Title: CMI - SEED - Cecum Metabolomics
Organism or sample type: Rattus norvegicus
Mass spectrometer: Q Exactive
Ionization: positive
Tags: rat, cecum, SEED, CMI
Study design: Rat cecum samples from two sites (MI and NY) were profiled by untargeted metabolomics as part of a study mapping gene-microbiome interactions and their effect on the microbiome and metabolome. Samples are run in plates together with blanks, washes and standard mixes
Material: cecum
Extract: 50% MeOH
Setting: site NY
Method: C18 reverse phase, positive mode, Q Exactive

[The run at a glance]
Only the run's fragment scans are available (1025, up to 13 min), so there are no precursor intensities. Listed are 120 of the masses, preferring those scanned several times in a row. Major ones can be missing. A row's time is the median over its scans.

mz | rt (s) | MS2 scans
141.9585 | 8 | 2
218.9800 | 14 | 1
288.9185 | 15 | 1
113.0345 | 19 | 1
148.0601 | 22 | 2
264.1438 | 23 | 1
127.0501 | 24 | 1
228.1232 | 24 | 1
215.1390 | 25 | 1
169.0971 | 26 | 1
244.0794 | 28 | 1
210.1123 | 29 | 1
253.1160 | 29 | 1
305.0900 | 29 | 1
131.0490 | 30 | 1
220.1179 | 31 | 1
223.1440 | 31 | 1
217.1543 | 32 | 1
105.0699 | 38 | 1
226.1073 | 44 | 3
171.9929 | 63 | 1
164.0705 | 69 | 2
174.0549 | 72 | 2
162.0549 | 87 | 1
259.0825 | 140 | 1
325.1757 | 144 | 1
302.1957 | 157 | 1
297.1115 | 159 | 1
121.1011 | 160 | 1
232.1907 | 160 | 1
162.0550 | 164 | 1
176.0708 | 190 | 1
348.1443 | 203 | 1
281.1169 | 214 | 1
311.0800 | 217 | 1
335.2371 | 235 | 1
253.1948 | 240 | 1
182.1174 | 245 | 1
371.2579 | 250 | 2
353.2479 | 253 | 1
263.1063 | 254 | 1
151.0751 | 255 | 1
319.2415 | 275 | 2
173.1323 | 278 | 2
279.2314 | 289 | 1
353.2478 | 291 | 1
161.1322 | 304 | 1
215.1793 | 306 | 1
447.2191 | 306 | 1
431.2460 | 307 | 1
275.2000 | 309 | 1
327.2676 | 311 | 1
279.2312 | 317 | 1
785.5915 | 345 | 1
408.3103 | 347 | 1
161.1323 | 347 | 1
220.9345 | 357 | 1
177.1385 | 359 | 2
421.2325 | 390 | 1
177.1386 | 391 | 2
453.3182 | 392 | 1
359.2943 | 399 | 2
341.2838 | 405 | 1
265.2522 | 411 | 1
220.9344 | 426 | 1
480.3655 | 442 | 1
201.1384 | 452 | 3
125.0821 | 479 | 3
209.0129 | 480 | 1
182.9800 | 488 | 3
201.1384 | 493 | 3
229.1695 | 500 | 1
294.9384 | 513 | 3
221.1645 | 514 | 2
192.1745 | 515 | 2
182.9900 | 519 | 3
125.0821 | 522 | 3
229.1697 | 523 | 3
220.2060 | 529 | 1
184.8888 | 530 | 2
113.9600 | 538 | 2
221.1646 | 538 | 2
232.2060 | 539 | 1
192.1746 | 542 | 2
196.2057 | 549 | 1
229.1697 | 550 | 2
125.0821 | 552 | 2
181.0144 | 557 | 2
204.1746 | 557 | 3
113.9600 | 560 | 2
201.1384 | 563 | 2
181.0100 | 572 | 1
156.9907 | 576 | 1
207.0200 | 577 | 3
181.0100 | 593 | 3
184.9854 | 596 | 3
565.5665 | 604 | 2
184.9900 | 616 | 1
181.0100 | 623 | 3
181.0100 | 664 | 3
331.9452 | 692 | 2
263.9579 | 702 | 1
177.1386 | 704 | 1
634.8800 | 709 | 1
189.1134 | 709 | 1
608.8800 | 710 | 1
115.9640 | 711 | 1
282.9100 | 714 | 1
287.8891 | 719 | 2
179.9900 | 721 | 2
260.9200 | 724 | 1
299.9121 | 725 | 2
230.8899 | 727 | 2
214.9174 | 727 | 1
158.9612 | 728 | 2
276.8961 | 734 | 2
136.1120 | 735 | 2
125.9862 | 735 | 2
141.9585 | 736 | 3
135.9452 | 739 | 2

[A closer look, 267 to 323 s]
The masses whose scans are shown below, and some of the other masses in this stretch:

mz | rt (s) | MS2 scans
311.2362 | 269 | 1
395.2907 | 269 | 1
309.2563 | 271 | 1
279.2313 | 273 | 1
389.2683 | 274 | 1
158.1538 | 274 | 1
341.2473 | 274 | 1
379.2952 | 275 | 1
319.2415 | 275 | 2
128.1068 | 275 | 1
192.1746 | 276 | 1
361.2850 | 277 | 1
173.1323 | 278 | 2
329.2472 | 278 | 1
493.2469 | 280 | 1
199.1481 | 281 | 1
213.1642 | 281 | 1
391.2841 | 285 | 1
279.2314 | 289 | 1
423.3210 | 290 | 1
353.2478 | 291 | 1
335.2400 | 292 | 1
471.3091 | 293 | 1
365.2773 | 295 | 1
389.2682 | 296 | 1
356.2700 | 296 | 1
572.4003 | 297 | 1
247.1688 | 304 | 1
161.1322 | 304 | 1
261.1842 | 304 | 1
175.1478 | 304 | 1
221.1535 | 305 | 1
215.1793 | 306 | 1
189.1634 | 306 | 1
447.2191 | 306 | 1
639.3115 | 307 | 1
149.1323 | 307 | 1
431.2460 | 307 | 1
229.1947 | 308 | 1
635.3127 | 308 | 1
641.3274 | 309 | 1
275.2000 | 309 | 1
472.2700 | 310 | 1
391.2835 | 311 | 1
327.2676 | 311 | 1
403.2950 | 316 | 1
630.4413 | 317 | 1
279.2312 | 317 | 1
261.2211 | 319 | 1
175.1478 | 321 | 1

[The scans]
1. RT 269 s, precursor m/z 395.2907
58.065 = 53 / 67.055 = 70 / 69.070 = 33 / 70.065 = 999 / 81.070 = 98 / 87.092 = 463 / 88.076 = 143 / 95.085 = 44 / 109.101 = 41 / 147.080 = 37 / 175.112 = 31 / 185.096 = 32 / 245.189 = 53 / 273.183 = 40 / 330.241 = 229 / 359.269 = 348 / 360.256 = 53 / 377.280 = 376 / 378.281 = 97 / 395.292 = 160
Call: Likely formula C22H38N2O4 ([M+H]+, ion C22H39N2O4+).
Peaks:
395.292 = C22H39N2O4+ (precursor)
377.280 = C22H37N2O3+ loss of H2O
359.269 = C22H35N2O2+ loss of 2 H2O
245.189 = C17H25O+
109.101 = C8H13+
95.085 = C7H11+
88.076 = C4H10NO+
87.092 = C4H11N2+
81.070 = C6H9+
70.065 = C4H8N+
67.055 = C5H7+
58.065 = C3H8N+

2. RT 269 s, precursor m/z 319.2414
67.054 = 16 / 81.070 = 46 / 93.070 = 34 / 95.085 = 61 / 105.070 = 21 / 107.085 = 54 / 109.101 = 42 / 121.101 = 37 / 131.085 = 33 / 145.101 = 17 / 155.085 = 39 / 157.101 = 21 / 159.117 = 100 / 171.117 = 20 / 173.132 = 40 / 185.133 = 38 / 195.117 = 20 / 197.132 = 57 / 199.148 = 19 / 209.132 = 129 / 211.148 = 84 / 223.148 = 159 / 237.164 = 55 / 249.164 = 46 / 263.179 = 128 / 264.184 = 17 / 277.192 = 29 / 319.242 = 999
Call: The ion is C24H31+. Another ion of the same compound would help confirm this.
Peaks:
319.242 = C24H31+ (precursor)
263.179 = C20H23+ loss of C4H8
249.164 = C19H21+ loss of C5H10
237.164 = C18H21+ loss of C6H10
223.148 = C17H19+ loss of C7H12
211.148 = C16H19+
209.132 = C16H17+
199.148 = C15H19+
197.132 = C15H17+
195.117 = C15H15+
185.133 = C14H17+
173.132 = C13H17+
171.117 = C13H15+
159.117 = C12H15+
157.101 = C12H13+
155.085 = C12H11+
145.101 = C11H13+
131.085 = C10H11+
121.101 = C9H13+
109.101 = C8H13+
107.085 = C8H11+
105.070 = C8H9+
95.085 = C7H11+
93.070 = C7H9+
81.070 = C6H9+
67.054 = C5H7+

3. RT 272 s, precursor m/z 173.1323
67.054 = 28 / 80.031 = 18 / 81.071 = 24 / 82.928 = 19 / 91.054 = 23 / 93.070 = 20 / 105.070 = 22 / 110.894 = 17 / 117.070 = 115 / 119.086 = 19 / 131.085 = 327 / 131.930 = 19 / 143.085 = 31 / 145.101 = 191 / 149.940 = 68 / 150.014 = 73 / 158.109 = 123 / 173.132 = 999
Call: The ion is C13H17+.
Peaks:
173.132 = C13H17+ (precursor)
158.109 = C12H14+•
145.101 = C11H13+ loss of C2H4
143.085 = C11H11+ loss of C2H6
131.085 = C10H11+ loss of C3H6
119.086 = C9H11+ loss of C4H6
117.070 = C9H9+ loss of C4H8
105.070 = C8H9+ loss of C5H8
93.070 = C7H9+ loss of C6H8
91.054 = C7H7+ loss of C6H10
81.071 = C6H9+ loss of C7H8
67.054 = C5H7+
Chance of each structure:
4,6,7-trimethyl-1,2,3,4-tetrahydronaphthalen-1-ol, Cc1cc2c(cc1C)C(O)CCC2C as [M+H-H2O]+: 0.10
2,2,4,7-tetramethyl-1,3-dihydroinden-1-ol, Cc1ccc(C)c2c1CC(C)(C)C2O as [M+H-H2O]+: 0.04
1,1,6-Trimethyl-1,2-dihydronaphthalene, Cc1ccc2c(c1)C=CCC2(C)C as [M+H]+: 0.03
something else: 0.83

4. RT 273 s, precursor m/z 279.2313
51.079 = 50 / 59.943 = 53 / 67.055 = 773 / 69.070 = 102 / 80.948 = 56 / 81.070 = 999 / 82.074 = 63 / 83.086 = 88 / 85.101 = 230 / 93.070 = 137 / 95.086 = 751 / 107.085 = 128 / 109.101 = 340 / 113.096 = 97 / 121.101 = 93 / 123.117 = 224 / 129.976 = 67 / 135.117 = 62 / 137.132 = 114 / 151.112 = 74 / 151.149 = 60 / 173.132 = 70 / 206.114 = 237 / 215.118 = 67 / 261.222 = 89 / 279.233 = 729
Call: The ion is C18H31O2+. Likely class: Fatty Acyls.
Peaks:
279.233 = C18H31O2+ (precursor)
151.149 = C11H19+
151.112 = C10H15O+
137.132 = C10H17+
135.117 = C10H15+
123.117 = C9H15+
121.101 = C9H13+
113.096 = C7H13O+
109.101 = C8H13+
107.085 = C8H11+
95.086 = C7H11+
93.070 = C7H9+
85.101 = C6H13+
83.086 = C6H11+
81.070 = C6H9+
69.070 = C5H9+
67.055 = C5H7+

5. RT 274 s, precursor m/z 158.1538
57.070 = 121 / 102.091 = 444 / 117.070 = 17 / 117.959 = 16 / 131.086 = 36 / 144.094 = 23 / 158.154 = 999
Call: Likely formula C9H19NO ([M+H]+, ion C9H20NO+).
Peaks:
158.154 = C9H20NO+ (precursor)
102.091 = C5H12NO+ loss of C4H8
57.070 = C4H9+

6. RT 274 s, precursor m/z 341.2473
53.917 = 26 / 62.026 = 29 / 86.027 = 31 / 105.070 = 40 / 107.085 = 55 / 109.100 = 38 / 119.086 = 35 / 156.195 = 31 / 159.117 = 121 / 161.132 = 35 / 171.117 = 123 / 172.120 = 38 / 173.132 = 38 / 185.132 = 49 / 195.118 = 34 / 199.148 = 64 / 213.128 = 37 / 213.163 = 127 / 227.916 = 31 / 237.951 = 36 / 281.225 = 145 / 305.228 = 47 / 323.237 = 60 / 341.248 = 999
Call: The ion is C23H33O2+.
Peaks:
341.248 = C23H33O2+ (precursor)
323.237 = C23H31O+ loss of H2O
281.225 = C21H29+ loss of C2H4O2
213.163 = C16H21+
213.128 = C15H17O+
199.148 = C15H19+
195.118 = C15H15+
185.132 = C14H17+
173.132 = C13H17+
171.117 = C13H15+
161.132 = C12H17+
159.117 = C12H15+
119.086 = C9H11+
109.100 = C8H13+
107.085 = C8H11+
105.070 = C8H9+

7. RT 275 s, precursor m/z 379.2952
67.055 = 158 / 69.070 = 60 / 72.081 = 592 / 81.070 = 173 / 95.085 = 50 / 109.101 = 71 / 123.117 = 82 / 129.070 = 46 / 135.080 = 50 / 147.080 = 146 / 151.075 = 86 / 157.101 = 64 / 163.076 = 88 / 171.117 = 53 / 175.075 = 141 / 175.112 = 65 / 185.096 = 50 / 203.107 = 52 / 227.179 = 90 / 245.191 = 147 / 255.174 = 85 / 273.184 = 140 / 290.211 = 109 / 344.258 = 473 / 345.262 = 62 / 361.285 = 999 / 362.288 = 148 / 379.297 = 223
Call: Likely formula C22H38N2O3 ([M+H]+, ion C22H39N2O3+).
Peaks:
379.297 = C22H39N2O3+ (precursor)
361.285 = C22H37N2O2+ loss of H2O
344.258 = C22H34NO2+ loss of H2O + NH3
290.211 = C18H28NO2+ loss of C4H11NO
245.191 = C17H25O+
203.107 = C13H15O2+
185.096 = C13H13O+
175.112 = C12H15O+
175.075 = C11H11O2+
171.117 = C13H15+
163.076 = C10H11O2+
157.101 = C12H13+
151.075 = C9H11O2+
147.080 = C10H11O+
135.080 = C9H11O+
129.070 = C10H9+
123.117 = C9H15+
109.101 = C8H13+
95.085 = C7H11+
81.070 = C6H9+
72.081 = C4H10N+
69.070 = C5H9+
67.055 = C5H7+

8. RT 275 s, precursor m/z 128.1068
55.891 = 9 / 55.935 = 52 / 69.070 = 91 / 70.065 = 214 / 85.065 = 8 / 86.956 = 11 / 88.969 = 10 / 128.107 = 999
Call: The ion is C7H14NO+.
Peaks:
128.107 = C7H14NO+ (precursor)
70.065 = C4H8N+ loss of C3H6O
69.070 = C5H9+ loss of C2H5NO

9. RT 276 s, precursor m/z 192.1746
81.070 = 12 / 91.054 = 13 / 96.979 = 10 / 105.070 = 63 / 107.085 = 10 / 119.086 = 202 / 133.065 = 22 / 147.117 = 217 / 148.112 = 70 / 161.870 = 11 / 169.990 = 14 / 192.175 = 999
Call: The ion is C13H22N+.
Peaks:
192.175 = C13H22N+ (precursor)
148.112 = C10H14N+ loss of C3H8
147.117 = C11H15+ loss of C2H7N
119.086 = C9H11+ loss of C4H11N
107.085 = C8H11+ loss of C5H11N
105.070 = C8H9+ loss of C5H13N
91.054 = C7H7+
81.070 = C6H9+

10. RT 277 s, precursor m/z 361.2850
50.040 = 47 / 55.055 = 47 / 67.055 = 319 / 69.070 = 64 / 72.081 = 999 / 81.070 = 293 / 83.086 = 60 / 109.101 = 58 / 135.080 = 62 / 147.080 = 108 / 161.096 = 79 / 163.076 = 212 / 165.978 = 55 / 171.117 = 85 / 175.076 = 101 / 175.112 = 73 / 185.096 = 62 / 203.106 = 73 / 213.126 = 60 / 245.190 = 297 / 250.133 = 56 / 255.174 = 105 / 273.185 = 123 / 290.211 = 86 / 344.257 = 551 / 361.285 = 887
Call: Appears at about the same time as scan 7, and the two masses fit one molecule, C22H38N2O3, as [M+H]+ there and [M+H-H2O]+ here. So this ion is probably C22H37N2O2+.
Peaks:
361.285 = C22H37N2O2+ (precursor)
344.257 = C22H34NO2+ loss of NH3
290.211 = C18H28NO2+ loss of C4H9N
273.185 = C18H25O2+ loss of C4H12N2
245.190 = C17H25O+
203.106 = C13H15O2+
185.096 = C13H13O+
175.112 = C12H15O+
175.076 = C11H11O2+
171.117 = C13H15+
163.076 = C10H11O2+
161.096 = C11H13O+
147.080 = C10H11O+
135.080 = C9H11O+
109.101 = C8H13+
83.086 = C6H11+
81.070 = C6H9+
72.081 = C4H10N+
69.070 = C5H9+
67.055 = C5H7+
55.055 = C4H7+

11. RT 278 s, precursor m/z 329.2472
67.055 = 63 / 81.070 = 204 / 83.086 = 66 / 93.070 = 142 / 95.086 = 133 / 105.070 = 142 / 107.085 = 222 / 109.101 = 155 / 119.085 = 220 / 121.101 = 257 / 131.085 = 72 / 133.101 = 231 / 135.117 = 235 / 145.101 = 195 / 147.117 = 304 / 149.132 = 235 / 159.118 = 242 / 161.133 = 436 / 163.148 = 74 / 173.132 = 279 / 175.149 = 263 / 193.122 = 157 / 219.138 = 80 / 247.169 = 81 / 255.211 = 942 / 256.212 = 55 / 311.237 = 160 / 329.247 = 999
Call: The ion is C22H33O2+. Likely class: Steroids and steroid derivatives.
Peaks:
329.247 = C22H33O2+ (precursor)
311.237 = C22H31O+ loss of H2O
255.211 = C19H27+ loss of C3H6O2
247.169 = C16H23O2+ loss of C6H10
219.138 = C14H19O2+
193.122 = C12H17O2+
175.149 = C13H19+
173.132 = C13H17+
163.148 = C12H19+
161.133 = C12H17+
159.118 = C12H15+
149.132 = C11H17+
147.117 = C11H15+
145.101 = C11H13+
135.117 = C10H15+
133.101 = C10H13+
131.085 = C10H11+
121.101 = C9H13+
119.085 = C9H11+
109.101 = C8H13+
107.085 = C8H11+
105.070 = C8H9+
95.086 = C7H11+
93.070 = C7H9+
83.086 = C6H11+
81.070 = C6H9+
67.055 = C5H7+

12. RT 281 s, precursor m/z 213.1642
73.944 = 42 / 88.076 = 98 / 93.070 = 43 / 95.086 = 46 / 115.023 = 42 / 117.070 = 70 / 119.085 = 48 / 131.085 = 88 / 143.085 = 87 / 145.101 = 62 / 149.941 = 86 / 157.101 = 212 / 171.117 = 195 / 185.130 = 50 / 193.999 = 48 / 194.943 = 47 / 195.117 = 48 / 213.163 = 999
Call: The ion is C16H21+.
Peaks:
213.163 = C16H21+ (precursor)
171.117 = C13H15+ loss of C3H6
157.101 = C12H13+ loss of C4H8
145.101 = C11H13+ loss of C5H8
143.085 = C11H11+ loss of C5H10
131.085 = C10H11+ loss of C6H10
119.085 = C9H11+ loss of C7H10
117.070 = C9H9+ loss of C7H12
95.086 = C7H11+
93.070 = C7H9+
Chance of each structure for C16H22O [M+H-H2O]+:
1,4a-dimethyl-2,3,4,9,10,10a-hexahydrophenanthren-1-ol, CC1(O)CCCC2(C)c3ccccc3CCC12: 0.13
1,1,4a-trimethyl-3,4,9,9a-tetrahydro-2H-fluoren-9-ol, CC1(C)CCCC2(C)c3ccccc3C(O)C12: 0.07
2,4a-dimethyl-1,3,4,9,10,10a-hexahydrophenanthren-2-ol, CC1(O)CCC2(C)c3ccccc3CCC2C1: 0.05
something else: 0.75

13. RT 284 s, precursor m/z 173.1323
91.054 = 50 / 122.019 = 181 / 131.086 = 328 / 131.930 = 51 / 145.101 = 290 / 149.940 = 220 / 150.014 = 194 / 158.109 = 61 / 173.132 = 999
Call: The ion is C13H17+.
Peaks:
173.132 = C13H17+ (precursor)
158.109 = C12H14+•
145.101 = C11H13+ loss of C2H4
131.086 = C10H11+ loss of C3H6
91.054 = C7H7+ loss of C6H10
Chance of each structure:
1,4,4-trimethyl-2,3-dihydronaphthalen-1-ol, CC1(C)CCC(C)(O)c2ccccc21 as [M+H-H2O]+: 0.18
1,1,6-Trimethyl-1,2-dihydronaphthalene, Cc1ccc2c(c1)C=CCC2(C)C as [M+H]+: 0.06
2-(5,6,7,8-tetrahydronaphthalen-2-yl)propan-2-ol, CC(C)(O)c1ccc2c(c1)CCCC2 as [M+H-H2O]+: 0.05
something else: 0.71

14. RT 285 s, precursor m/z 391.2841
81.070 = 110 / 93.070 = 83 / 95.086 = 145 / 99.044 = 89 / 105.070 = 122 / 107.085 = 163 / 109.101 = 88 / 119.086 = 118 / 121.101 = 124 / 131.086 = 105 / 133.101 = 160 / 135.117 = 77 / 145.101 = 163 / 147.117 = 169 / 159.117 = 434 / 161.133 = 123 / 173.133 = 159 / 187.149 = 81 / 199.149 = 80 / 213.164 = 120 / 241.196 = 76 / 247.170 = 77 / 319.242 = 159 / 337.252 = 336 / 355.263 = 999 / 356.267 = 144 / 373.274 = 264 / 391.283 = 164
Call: Likely formula C24H38O4 ([M+H]+, ion C24H39O4+). Likely class: Steroids and steroid derivatives.
Peaks:
391.283 = C24H39O4+ (precursor)
373.274 = C24H37O3+ loss of H2O
355.263 = C24H35O2+ loss of 2 H2O
337.252 = C24H33O+ loss of 3 H2O
319.242 = C24H31+
241.196 = C18H25+
213.164 = C16H21+
199.149 = C15H19+
187.149 = C14H19+
173.133 = C13H17+
161.133 = C12H17+
159.117 = C12H15+
147.117 = C11H15+
145.101 = C11H13+
135.117 = C10H15+
133.101 = C10H13+
131.086 = C10H11+
121.101 = C9H13+
119.086 = C9H11+
109.101 = C8H13+
107.085 = C8H11+
105.070 = C8H9+
99.044 = C5H7O2+
95.086 = C7H11+
93.070 = C7H9+
81.070 = C6H9+
Chance of each structure for C24H38O4 [M+H]+:
CC(CCC(=O)O)C1CCC2C3CC(=O)C4CC(O)CCC4(C)C3CCC12C: 0.09
3beta,7beta-Dihydroxychol-5-en-24-oic Acid, CC(CCC(=O)O)C1CCC2C3C(O)C=C4CC(O)CCC4(C)C3CCC12C: 0.05
something else: 0.86

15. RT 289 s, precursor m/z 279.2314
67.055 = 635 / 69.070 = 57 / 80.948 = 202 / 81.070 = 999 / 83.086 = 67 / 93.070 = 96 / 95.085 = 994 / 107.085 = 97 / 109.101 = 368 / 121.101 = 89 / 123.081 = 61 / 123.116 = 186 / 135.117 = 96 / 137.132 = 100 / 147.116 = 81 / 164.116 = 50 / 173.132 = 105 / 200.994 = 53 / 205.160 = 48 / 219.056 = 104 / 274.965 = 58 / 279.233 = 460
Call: The ion is C18H31O2+. Likely class: Fatty Acyls.
Peaks:
279.233 = C18H31O2+ (precursor)
147.116 = C11H15+
137.132 = C10H17+
135.117 = C10H15+
123.116 = C9H15+
123.081 = C8H11O+
121.101 = C9H13+
109.101 = C8H13+
107.085 = C8H11+
95.085 = C7H11+
93.070 = C7H9+
83.086 = C6H11+
81.070 = C6H9+
69.070 = C5H9+
67.055 = C5H7+

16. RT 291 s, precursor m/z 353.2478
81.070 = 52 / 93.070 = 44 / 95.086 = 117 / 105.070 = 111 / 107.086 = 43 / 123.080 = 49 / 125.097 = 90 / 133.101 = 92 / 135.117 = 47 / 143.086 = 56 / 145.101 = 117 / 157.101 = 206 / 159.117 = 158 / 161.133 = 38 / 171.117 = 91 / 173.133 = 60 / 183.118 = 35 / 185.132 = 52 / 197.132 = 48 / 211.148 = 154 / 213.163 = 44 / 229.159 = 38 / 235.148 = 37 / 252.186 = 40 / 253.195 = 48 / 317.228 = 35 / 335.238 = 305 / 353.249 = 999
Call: The ion is C24H33O2+.
Peaks:
353.249 = C24H33O2+ (precursor)
335.238 = C24H31O+ loss of H2O
253.195 = C19H25+
252.186 = C19H24+•
235.148 = C18H19+
229.159 = C16H21O+
213.163 = C16H21+
211.148 = C16H19+
197.132 = C15H17+
185.132 = C14H17+
173.133 = C13H17+
171.117 = C13H15+
161.133 = C12H17+
159.117 = C12H15+
157.101 = C12H13+
145.101 = C11H13+
143.086 = C11H11+
135.117 = C10H15+
133.101 = C10H13+
125.097 = C8H13O+
123.080 = C8H11O+
107.086 = C8H11+
105.070 = C8H9+
95.086 = C7H11+
93.070 = C7H9+
81.070 = C6H9+

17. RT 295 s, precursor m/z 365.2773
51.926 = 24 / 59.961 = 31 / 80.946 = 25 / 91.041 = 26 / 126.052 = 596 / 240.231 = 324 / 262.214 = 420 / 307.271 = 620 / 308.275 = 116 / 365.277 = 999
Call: [M+Na]+ of C19H38N2O3: Lauramidopropyl betaine, CCCCCCCCCCCC(=O)NCCC[N+](C)(C)CC(=O)[O-], or an isomer much like it.
Peaks:
365.277 = C19H38N2NaO3+ (precursor)
307.271 = C17H36N2NaO+ loss of C2H2O2
262.214 = C15H29NNaO+
240.231 = C15H30NO+
126.052 = C4H9NNaO2+

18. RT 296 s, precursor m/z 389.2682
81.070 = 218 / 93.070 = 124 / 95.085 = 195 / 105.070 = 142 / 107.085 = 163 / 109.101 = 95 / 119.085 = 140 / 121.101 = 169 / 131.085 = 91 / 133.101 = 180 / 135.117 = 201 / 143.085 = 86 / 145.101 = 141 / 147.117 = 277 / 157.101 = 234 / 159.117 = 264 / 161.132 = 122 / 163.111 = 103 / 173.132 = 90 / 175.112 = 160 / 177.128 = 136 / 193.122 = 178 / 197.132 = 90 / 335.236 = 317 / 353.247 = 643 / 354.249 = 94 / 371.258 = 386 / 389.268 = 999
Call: The ion is C24H37O4+. Likely class: Steroids and steroid derivatives.
Peaks:
389.268 = C24H37O4+ (precursor)
371.258 = C24H35O3+ loss of H2O
353.247 = C24H33O2+ loss of 2 H2O
335.236 = C24H31O+ loss of 3 H2O
197.132 = C15H17+
193.122 = C12H17O2+
177.128 = C12H17O+
175.112 = C12H15O+
173.132 = C13H17+
163.111 = C11H15O+
161.132 = C12H17+
159.117 = C12H15+
157.101 = C12H13+
147.117 = C11H15+
145.101 = C11H13+
143.085 = C11H11+
135.117 = C10H15+
133.101 = C10H13+
131.085 = C10H11+
121.101 = C9H13+
119.085 = C9H11+
109.101 = C8H13+
107.085 = C8H11+
105.070 = C8H9+
95.085 = C7H11+
93.070 = C7H9+
81.070 = C6H9+

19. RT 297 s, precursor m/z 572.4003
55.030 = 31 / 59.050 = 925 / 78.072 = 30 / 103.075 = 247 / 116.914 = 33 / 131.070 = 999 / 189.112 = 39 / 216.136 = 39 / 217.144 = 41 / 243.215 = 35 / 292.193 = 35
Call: Likely formula C27H54O11 ([M+NH4]+, ion C27H58NO11+).
Peaks:
131.070 = C6H11O3+
103.075 = C5H11O2+
59.050 = C3H7O+
Chance of each structure for C27H54O11 [M+NH4]+:
CC(O)COC(C)COC(C)COC(C)COC(C)COC(C)COC(C)COC(C)COC(C)C(=O)O (in silico): 0.10
CC(O)COC(C)COC(C)COC(C)C(=O)OC(C)COC(C)COC(C)COC(C)COC(C)CO: 0.08
CC(O)COC(C)COC(C)COC(C)COC(C)COC(C)COC(C)COC(C)COCCC(=O)O: 0.07
something else: 0.75

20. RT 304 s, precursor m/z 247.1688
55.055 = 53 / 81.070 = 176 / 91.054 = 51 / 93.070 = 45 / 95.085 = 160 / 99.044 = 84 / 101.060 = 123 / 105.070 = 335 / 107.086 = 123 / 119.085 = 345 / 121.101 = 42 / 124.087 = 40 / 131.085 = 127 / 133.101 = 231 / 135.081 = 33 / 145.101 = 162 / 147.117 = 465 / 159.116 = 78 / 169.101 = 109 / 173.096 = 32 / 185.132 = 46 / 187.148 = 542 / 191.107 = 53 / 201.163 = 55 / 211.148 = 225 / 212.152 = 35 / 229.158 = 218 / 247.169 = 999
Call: The ion is C16H23O2+.
Peaks:
247.169 = C16H23O2+ (precursor)
229.158 = C16H21O+ loss of H2O
211.148 = C16H19+ loss of 2 H2O
201.163 = C15H21+ loss of CH2O2
191.107 = C12H15O2+ loss of C4H8
187.148 = C14H19+ loss of C2H4O2
185.132 = C14H17+ loss of C2H6O2
173.096 = C12H13O+ loss of C4H10O
169.101 = C13H13+
159.116 = C12H15+ loss of C4H8O2
147.117 = C11H15+
145.101 = C11H13+
135.081 = C9H11O+
133.101 = C10H13+
131.085 = C10H11+
121.101 = C9H13+
119.085 = C9H11+
107.086 = C8H11+
105.070 = C8H9+
101.060 = C5H9O2+
99.044 = C5H7O2+
95.085 = C7H11+
93.070 = C7H9+
91.054 = C7H7+
81.070 = C6H9+
55.055 = C4H7+

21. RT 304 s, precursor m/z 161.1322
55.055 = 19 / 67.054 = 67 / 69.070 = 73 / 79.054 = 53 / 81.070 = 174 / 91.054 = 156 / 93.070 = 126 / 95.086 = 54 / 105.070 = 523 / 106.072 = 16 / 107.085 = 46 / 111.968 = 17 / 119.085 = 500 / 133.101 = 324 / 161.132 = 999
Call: The ion is C12H17+.
Peaks:
161.132 = C12H17+ (precursor)
133.101 = C10H13+ loss of C2H4
119.085 = C9H11+ loss of C3H6
107.085 = C8H11+ loss of C4H6
105.070 = C8H9+ loss of C4H8
95.086 = C7H11+ loss of C5H6
93.070 = C7H9+ loss of C5H8
91.054 = C7H7+ loss of C5H10
81.070 = C6H9+ loss of C6H8
79.054 = C6H7+ loss of C6H10
69.070 = C5H9+ loss of C7H8
67.054 = C5H7+ loss of C7H10

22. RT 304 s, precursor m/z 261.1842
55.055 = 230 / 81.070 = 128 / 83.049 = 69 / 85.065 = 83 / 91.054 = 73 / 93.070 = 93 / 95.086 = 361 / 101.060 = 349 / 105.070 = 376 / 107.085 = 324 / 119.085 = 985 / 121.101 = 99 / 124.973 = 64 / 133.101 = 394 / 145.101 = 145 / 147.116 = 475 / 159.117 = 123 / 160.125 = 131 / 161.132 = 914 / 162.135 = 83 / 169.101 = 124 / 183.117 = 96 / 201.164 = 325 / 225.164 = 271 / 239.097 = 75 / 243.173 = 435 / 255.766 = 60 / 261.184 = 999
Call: The ion is C17H25O2+.
Peaks:
261.184 = C17H25O2+ (precursor)
225.164 = C17H21+ loss of 2 H2O
201.164 = C15H21+ loss of C2H4O2
183.117 = C14H15+
161.132 = C12H17+
160.125 = C12H16+•
159.117 = C12H15+
147.116 = C11H15+
145.101 = C11H13+
133.101 = C10H13+
121.101 = C9H13+
119.085 = C9H11+
107.085 = C8H11+
105.070 = C8H9+
101.060 = C5H9O2+
95.086 = C7H11+
93.070 = C7H9+
91.054 = C7H7+
85.065 = C5H9O+
83.049 = C5H7O+
81.070 = C6H9+
55.055 = C4H7+

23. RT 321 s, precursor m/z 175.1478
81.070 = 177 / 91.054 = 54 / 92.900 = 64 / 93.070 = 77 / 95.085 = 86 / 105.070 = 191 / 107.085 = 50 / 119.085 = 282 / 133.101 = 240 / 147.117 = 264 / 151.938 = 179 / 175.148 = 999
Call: The ion is C13H19+.
Peaks:
175.148 = C13H19+ (precursor)
147.117 = C11H15+ loss of C2H4
133.101 = C10H13+ loss of C3H6
119.085 = C9H11+ loss of C4H8
107.085 = C8H11+ loss of C5H8
105.070 = C8H9+ loss of C5H10
95.085 = C7H11+ loss of C6H8
93.070 = C7H9+ loss of C6H10
91.054 = C7H7+ loss of C6H12
81.070 = C6H9+ loss of C7H10

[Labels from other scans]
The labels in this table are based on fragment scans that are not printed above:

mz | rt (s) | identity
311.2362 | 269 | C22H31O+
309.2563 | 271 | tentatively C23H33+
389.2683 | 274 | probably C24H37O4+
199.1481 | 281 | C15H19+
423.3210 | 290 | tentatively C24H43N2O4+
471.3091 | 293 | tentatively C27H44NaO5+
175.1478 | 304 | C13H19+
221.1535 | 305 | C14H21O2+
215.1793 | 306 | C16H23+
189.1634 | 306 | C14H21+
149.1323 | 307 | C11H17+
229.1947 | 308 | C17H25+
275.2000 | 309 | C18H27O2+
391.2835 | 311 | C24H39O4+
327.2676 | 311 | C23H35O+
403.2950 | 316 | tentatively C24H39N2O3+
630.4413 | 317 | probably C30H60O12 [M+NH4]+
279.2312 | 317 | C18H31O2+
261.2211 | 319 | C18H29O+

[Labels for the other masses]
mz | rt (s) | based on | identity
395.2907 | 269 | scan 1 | probably C22H38N2O4 [M+H]+
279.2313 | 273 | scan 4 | C18H31O2+
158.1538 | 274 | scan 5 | probably C9H19NO [M+H]+
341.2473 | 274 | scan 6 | C23H33O2+
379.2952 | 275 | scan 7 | probably C22H38N2O3 [M+H]+
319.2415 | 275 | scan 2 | probably C24H31+
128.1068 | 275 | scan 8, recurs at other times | C7H14NO+ (perhaps background, or a peak's tail)
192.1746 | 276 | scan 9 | C13H22N+
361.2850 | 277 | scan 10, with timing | probably [M+H-H2O]+ of the molecule that gives 379.2952 (C22H38N2O3)
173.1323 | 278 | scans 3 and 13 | C13H17+
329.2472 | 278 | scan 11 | C22H33O2+
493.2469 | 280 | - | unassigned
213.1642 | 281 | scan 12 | C16H21+
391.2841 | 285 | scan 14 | probably C24H38O4 [M+H]+
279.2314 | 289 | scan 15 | C18H31O2+
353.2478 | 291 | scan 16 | C24H33O2+
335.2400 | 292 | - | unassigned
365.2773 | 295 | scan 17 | Lauramidopropyl betaine or an isomer, C19H38N2O3 [M+Na]+, usually a lab contaminant
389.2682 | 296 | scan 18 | C24H37O4+
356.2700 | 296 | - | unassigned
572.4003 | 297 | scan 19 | probably C27H54O11 [M+NH4]+
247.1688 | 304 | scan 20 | C16H23O2+
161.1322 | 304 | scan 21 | C12H17+
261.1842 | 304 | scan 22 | C17H25O2+
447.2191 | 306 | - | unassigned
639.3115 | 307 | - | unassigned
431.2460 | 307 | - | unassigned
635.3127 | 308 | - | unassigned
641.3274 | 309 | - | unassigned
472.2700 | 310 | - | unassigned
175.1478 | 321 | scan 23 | C13H19+

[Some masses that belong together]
- At 275 s, 2 masses probably come from one molecule, C22H38N2O3: 379.2952 [M+H]+ and 361.2850 [M+H-H2O]+.